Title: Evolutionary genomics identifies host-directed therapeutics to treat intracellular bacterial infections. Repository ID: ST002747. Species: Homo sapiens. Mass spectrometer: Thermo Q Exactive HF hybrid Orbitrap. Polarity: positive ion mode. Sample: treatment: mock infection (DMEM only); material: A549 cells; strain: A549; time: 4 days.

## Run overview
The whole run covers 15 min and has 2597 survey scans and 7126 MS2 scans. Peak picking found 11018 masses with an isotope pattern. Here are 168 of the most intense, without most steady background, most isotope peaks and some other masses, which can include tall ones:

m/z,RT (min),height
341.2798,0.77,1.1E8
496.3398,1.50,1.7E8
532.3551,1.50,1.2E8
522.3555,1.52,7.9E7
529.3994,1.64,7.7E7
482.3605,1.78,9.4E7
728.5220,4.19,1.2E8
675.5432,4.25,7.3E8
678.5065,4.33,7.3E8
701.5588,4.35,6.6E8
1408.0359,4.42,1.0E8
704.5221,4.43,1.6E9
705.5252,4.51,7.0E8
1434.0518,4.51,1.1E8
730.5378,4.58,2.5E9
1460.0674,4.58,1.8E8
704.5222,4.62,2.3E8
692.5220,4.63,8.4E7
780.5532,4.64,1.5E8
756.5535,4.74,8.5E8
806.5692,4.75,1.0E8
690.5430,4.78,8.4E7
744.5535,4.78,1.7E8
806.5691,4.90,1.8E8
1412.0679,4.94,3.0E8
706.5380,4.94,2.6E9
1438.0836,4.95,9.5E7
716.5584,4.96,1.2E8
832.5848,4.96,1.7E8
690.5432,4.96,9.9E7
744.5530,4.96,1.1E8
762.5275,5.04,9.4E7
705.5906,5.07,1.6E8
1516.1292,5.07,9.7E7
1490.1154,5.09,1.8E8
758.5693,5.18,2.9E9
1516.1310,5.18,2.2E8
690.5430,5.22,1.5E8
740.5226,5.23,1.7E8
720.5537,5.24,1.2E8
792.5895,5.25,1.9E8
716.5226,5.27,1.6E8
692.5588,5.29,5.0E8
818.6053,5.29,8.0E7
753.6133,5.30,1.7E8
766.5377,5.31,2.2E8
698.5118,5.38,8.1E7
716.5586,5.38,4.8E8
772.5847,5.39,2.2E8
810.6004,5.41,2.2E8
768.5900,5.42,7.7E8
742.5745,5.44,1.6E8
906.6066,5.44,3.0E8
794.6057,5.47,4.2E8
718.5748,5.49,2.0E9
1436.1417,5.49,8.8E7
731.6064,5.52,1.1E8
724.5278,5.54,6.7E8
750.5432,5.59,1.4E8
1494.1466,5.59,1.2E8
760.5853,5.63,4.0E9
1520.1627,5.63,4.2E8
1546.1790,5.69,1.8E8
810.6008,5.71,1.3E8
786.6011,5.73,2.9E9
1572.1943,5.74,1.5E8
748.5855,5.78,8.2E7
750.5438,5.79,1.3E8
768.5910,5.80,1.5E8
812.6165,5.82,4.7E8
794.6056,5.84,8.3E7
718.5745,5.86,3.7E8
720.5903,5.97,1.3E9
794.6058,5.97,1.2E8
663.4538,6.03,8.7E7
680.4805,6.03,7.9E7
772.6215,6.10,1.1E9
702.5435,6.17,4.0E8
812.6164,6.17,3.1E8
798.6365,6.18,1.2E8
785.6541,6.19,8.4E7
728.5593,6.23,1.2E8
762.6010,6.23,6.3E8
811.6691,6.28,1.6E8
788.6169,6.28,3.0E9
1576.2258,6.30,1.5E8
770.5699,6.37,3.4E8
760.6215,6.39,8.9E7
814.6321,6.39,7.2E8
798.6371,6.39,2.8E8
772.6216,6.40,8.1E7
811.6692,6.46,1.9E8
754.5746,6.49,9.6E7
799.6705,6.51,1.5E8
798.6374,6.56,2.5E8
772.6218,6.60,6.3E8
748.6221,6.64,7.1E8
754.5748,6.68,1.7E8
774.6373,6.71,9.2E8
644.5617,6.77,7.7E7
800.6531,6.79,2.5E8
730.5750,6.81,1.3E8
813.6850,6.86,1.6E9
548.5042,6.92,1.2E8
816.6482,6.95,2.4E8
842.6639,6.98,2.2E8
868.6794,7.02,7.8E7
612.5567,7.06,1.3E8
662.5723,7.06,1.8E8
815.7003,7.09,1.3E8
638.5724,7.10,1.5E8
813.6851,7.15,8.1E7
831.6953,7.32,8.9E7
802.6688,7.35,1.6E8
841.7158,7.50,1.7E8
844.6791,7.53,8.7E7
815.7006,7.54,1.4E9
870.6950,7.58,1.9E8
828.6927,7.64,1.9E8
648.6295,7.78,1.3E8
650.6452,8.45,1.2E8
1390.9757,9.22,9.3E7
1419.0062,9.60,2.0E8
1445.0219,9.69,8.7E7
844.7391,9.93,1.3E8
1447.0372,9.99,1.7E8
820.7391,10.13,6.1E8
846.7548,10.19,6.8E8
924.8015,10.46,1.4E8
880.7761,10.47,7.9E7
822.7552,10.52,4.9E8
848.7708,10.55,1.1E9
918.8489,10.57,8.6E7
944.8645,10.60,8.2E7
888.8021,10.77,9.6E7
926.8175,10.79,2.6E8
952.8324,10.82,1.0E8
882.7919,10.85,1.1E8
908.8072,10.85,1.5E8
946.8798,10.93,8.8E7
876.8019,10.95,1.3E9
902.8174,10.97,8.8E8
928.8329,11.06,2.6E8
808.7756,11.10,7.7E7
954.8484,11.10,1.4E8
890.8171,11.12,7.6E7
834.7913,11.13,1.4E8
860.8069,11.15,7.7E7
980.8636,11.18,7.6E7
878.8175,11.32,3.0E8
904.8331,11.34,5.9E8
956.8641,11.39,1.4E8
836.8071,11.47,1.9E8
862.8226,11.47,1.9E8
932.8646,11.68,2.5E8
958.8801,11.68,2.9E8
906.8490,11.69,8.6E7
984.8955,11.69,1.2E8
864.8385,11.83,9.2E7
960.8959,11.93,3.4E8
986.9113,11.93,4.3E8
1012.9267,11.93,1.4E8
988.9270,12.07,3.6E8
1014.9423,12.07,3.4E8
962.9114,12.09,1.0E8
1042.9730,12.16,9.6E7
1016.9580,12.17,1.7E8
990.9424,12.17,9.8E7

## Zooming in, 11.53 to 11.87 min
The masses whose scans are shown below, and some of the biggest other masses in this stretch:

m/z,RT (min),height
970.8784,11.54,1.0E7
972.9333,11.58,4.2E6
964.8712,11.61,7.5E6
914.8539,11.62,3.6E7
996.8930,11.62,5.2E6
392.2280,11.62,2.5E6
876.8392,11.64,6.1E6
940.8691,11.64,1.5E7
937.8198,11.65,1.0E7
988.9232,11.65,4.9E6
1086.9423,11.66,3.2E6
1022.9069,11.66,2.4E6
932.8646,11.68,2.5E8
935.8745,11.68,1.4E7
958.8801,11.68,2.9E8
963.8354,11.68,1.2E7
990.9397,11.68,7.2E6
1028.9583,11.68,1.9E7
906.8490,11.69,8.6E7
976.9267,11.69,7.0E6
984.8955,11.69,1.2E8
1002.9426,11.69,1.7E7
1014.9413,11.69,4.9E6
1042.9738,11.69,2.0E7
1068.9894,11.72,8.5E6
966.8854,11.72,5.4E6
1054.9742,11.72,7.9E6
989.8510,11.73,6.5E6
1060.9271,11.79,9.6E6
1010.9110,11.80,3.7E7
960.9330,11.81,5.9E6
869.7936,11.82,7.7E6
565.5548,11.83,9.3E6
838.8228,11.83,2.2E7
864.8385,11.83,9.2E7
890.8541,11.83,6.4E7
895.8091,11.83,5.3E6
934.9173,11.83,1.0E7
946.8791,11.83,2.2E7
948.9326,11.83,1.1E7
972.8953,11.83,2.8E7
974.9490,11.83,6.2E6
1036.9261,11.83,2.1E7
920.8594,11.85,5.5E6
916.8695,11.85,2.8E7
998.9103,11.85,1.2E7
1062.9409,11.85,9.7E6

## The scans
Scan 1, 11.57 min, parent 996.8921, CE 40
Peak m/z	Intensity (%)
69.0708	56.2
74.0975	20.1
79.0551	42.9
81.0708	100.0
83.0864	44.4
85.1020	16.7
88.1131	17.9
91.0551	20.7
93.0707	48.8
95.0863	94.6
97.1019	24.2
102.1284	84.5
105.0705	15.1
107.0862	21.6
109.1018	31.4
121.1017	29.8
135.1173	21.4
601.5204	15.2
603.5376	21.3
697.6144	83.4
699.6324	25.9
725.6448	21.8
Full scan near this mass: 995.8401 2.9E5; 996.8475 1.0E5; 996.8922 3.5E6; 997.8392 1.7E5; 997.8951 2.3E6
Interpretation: Ion formula probably C64H118NO6+.

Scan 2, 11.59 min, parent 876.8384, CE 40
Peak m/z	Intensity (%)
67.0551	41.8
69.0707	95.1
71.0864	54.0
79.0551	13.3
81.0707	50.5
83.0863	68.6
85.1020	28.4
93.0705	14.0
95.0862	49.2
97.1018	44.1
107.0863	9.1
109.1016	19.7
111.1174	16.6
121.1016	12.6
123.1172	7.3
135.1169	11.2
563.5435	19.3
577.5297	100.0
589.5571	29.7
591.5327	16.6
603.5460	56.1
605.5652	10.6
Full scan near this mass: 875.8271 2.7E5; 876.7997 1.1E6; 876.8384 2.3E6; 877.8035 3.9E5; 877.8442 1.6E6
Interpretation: Composition C56H110NO5+; not identified further. Class: Glycerolipids.

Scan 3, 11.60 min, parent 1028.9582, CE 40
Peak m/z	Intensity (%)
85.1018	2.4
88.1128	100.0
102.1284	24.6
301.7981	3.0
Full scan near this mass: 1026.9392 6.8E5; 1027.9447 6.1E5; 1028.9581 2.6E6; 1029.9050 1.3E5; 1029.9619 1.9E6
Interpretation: Ion formula probably C66H126NO6+.

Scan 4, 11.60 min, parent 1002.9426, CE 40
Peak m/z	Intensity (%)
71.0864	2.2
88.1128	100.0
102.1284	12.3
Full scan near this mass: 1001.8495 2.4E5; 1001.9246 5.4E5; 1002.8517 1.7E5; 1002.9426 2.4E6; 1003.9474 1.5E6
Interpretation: Ion formula probably C64H124NO6+.

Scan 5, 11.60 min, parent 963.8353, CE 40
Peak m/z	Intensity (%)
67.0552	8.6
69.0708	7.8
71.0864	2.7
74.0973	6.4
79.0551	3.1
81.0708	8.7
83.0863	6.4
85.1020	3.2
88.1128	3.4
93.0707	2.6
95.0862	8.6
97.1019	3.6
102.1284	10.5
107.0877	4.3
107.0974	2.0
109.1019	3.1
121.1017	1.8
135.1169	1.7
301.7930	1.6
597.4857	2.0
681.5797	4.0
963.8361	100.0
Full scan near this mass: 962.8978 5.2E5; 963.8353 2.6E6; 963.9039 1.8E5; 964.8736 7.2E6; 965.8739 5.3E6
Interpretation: Ion formula probably C61H112NaO6+.

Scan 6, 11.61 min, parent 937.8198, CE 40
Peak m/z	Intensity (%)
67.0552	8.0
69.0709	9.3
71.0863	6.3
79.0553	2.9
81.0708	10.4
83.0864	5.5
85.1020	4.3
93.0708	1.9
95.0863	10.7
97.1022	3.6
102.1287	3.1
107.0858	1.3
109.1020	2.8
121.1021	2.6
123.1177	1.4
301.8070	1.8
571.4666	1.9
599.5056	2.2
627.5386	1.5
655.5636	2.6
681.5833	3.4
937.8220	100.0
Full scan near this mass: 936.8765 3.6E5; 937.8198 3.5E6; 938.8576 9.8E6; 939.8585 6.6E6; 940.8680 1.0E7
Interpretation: Ion formula probably C59H110NaO6+.

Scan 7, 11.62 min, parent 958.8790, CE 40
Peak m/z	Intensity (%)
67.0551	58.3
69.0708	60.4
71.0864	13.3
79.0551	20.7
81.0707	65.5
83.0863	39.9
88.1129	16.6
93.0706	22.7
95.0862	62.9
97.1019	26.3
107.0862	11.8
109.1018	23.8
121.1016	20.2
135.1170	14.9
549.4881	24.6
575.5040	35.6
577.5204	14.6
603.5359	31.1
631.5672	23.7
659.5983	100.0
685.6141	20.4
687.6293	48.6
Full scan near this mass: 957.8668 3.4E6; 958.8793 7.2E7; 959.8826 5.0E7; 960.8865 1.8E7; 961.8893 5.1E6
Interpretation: Composition C61H116NO6+; not identified further. Class: Glycerolipids.

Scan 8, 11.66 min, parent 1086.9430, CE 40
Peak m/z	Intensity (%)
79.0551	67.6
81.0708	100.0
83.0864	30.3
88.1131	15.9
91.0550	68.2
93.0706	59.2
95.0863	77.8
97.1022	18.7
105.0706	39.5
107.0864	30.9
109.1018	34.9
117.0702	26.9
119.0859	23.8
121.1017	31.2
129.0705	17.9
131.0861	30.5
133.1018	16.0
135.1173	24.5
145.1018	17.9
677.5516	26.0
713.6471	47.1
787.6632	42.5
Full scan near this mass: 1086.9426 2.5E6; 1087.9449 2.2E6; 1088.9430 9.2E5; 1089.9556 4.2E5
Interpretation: Ion formula probably C71H124NO6+.

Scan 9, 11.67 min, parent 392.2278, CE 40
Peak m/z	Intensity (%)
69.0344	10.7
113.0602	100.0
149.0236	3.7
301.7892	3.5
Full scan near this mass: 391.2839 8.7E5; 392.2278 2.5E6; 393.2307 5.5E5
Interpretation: Tentatively C=C(C)C(=O)OCCOCCOCCOCCOCCOC(=O)C(=C)C or a related isomer (C18H30O8, [M+NH4]+).
Candidates for C18H30O8 [M+NH4]+, with the chance of each: C=C(C)C(=O)OCCOCCOCCOCCOCCOC(=O)C(=C)C, p=0.37; other, p=0.63

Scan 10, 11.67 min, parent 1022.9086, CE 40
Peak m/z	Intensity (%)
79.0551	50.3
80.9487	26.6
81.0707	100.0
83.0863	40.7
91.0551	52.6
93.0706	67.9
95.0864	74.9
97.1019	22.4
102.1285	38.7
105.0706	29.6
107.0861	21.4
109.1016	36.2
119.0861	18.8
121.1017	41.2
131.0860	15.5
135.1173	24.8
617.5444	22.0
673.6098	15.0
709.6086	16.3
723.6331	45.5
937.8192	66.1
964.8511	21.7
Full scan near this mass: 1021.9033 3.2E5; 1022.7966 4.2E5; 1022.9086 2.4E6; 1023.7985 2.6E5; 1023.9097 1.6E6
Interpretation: Small ions: 95.0864 C7H11+, 93.0706 C7H9+, 91.0551 C7H7+, 81.0707 C6H9+, 79.0551 C6H7+.

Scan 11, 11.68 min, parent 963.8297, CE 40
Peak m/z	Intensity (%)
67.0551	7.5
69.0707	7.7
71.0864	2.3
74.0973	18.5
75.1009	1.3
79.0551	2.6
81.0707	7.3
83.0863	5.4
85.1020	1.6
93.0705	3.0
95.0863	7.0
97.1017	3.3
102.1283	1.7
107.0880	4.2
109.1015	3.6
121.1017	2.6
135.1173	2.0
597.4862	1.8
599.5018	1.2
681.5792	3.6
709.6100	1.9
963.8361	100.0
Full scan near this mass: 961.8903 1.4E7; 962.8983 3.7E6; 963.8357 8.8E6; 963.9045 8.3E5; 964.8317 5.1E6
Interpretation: Small ions: 95.0863 C7H11+, 81.0707 C6H9+, 74.0973 C4H12N+, 69.0707 C5H9+, 67.0551 C5H7+.

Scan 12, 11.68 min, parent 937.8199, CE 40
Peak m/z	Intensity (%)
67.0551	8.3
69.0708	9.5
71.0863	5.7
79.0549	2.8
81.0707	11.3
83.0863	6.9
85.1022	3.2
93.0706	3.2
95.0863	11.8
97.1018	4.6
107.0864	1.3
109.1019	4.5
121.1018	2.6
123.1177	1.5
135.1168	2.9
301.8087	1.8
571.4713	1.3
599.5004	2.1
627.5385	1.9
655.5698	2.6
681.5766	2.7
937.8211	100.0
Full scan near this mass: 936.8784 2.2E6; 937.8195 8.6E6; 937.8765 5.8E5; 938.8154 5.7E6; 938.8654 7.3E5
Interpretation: Ion formula probably C59H110NaO6+.

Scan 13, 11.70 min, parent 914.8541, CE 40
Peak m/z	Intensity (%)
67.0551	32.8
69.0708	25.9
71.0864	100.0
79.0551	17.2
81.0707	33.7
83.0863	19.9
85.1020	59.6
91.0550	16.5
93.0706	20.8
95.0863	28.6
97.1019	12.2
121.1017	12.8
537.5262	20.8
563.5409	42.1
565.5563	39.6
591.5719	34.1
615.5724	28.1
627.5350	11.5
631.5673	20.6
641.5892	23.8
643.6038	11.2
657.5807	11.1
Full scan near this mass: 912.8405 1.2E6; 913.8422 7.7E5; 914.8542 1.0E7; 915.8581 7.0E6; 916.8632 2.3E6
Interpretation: Likely formula C59H108O5 ([M+NH4]+, ion C59H112NO5+).

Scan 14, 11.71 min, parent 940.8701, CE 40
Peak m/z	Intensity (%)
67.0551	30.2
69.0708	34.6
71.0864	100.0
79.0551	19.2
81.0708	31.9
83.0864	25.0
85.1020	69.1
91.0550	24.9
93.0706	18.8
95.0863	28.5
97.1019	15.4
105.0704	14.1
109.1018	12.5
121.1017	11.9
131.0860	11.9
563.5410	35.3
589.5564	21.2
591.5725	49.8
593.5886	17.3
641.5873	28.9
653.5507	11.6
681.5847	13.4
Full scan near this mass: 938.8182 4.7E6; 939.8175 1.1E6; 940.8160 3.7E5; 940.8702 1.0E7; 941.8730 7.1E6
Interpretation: Ion formula probably C61H114NO5+.

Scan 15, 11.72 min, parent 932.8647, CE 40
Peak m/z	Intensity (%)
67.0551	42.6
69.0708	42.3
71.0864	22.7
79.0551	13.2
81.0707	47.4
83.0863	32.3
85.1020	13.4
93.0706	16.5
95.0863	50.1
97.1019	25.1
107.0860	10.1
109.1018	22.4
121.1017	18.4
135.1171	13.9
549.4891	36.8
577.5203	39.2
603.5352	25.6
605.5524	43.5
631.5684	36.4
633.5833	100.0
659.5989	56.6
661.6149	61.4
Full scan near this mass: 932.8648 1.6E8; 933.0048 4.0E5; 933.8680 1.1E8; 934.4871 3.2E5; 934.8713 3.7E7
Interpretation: triacylglycerol; TG 56:2; C59H110O6; [M+NH4]+. Sum composition; the individual chains are not resolved.

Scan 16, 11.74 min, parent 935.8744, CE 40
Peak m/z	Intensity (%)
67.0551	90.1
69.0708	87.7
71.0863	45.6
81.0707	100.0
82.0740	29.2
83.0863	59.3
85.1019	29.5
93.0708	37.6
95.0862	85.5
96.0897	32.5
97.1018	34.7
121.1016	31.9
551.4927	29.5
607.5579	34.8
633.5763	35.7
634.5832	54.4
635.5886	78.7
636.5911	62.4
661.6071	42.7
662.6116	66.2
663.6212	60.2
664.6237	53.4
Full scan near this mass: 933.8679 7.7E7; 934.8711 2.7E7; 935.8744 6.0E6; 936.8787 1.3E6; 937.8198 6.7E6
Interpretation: Composition C58H115N2O6+; not identified further. This ion alone may not settle the call.

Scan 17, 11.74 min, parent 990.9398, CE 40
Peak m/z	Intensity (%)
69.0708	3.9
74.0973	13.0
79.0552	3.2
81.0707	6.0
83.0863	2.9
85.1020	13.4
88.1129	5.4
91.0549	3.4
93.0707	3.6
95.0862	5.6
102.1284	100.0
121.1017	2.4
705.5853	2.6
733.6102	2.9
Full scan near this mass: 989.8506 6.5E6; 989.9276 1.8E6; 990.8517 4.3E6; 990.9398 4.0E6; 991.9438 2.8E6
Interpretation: Ion formula probably C63H124NO6+. The spectrum may be mixed.

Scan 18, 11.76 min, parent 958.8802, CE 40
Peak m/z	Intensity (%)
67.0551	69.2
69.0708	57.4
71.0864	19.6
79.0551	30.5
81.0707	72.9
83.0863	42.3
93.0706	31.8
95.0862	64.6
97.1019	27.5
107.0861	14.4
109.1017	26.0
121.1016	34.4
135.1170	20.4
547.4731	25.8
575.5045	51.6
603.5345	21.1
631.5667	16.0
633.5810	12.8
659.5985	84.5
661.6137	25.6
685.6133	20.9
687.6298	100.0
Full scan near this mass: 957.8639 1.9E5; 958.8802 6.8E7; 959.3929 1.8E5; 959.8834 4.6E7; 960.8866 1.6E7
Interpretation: Lipid: TG 58:3 (C61H112O6, [M+NH4]+). Only the total of carbons and double bonds is known.

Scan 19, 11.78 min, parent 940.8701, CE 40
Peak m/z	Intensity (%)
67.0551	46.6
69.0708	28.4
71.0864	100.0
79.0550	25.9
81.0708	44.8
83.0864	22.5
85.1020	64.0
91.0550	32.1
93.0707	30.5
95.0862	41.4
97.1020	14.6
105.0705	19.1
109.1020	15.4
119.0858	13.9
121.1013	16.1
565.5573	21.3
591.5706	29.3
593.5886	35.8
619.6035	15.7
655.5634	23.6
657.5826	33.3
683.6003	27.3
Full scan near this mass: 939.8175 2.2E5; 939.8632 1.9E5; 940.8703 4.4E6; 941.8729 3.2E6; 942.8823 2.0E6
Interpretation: Composition C61H114NO5+; not identified further. This ion alone may not settle the call.

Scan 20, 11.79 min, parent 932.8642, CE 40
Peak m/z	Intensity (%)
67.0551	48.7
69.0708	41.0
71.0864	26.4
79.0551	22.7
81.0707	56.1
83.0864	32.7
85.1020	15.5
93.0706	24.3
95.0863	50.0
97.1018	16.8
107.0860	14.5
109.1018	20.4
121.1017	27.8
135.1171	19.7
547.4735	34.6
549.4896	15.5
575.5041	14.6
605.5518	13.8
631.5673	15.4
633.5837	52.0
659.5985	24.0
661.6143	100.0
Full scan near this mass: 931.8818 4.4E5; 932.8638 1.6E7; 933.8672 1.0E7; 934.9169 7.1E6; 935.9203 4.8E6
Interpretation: triacylglycerol; TG 56:2; C59H110O6; [M+NH4]+. Only the total of carbons and double bonds is known.

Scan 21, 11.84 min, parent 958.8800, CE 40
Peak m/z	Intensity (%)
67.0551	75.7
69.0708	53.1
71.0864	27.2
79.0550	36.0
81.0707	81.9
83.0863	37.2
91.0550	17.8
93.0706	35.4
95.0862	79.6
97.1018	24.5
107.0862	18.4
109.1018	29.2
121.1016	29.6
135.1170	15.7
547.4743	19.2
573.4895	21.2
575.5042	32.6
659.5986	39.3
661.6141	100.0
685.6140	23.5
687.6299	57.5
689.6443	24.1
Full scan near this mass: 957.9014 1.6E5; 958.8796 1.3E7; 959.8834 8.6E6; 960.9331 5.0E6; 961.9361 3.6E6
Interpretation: Lipid: TG 58:3 (C61H112O6, [M+NH4]+).

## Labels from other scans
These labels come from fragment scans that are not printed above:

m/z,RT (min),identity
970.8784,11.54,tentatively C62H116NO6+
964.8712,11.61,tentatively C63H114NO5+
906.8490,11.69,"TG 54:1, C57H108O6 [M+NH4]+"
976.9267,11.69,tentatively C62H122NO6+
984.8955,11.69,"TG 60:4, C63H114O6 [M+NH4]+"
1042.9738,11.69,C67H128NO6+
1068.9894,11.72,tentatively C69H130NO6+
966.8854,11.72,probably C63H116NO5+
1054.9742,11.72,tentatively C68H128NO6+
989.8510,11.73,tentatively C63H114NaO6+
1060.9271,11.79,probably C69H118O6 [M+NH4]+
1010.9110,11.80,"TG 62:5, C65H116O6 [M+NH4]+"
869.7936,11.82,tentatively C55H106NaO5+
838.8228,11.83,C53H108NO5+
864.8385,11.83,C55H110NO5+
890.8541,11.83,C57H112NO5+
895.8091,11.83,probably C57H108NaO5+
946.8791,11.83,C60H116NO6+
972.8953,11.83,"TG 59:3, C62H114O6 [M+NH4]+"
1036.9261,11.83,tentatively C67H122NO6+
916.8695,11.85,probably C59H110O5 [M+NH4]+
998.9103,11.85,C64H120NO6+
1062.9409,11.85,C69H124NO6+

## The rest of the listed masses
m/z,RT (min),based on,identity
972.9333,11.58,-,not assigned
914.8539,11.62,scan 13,probably C59H108O5 [M+NH4]+
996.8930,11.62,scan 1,tentatively C64H118NO6+
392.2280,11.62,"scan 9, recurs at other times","tentatively C=C(C)C(=O)OCCOCCOCCOCCOCCOC(=O)C(=C)C or an isomer, C18H30O8 [M+NH4]+, usually a lab contaminant (perhaps background, or a peak's tail)"
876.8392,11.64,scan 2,C56H110NO5+
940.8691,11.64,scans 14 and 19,tentatively C61H114NO5+
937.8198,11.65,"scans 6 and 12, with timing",probably [M+Na]+ of the molecule that gives 932.8646 (TG 56:2)
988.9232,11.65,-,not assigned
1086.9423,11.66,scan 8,tentatively C71H124NO6+
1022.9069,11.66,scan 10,not assigned
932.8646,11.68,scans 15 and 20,"TG 56:2, C59H110O6 [M+NH4]+"
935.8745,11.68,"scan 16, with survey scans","probably an isotope peak of 932.8646, and not the ion that its scan alone suggests"
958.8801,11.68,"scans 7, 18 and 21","TG 58:3, C61H112O6 [M+NH4]+"
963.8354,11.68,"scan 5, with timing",probably [M+Na]+ of the molecule that gives 958.8801 (TG 58:3)
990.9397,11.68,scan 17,tentatively C63H124NO6+ (the spectrum may be mixed)
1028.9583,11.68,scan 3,tentatively C66H126NO6+
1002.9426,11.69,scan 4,tentatively C64H124NO6+
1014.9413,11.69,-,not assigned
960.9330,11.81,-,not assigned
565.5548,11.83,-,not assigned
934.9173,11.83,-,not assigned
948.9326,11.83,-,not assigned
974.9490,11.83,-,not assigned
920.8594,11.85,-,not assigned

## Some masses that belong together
- At 11.68 min, 2 masses probably come from one molecule, TG 58:3 (C61H112O6): 958.8801 [M+NH4]+ and 963.8354 [M+Na]+.
- At 11.68 min, 2 masses probably come from one molecule, TG 56:2 (C59H110O6): 932.8646 [M+NH4]+ and 937.8198 [M+Na]+.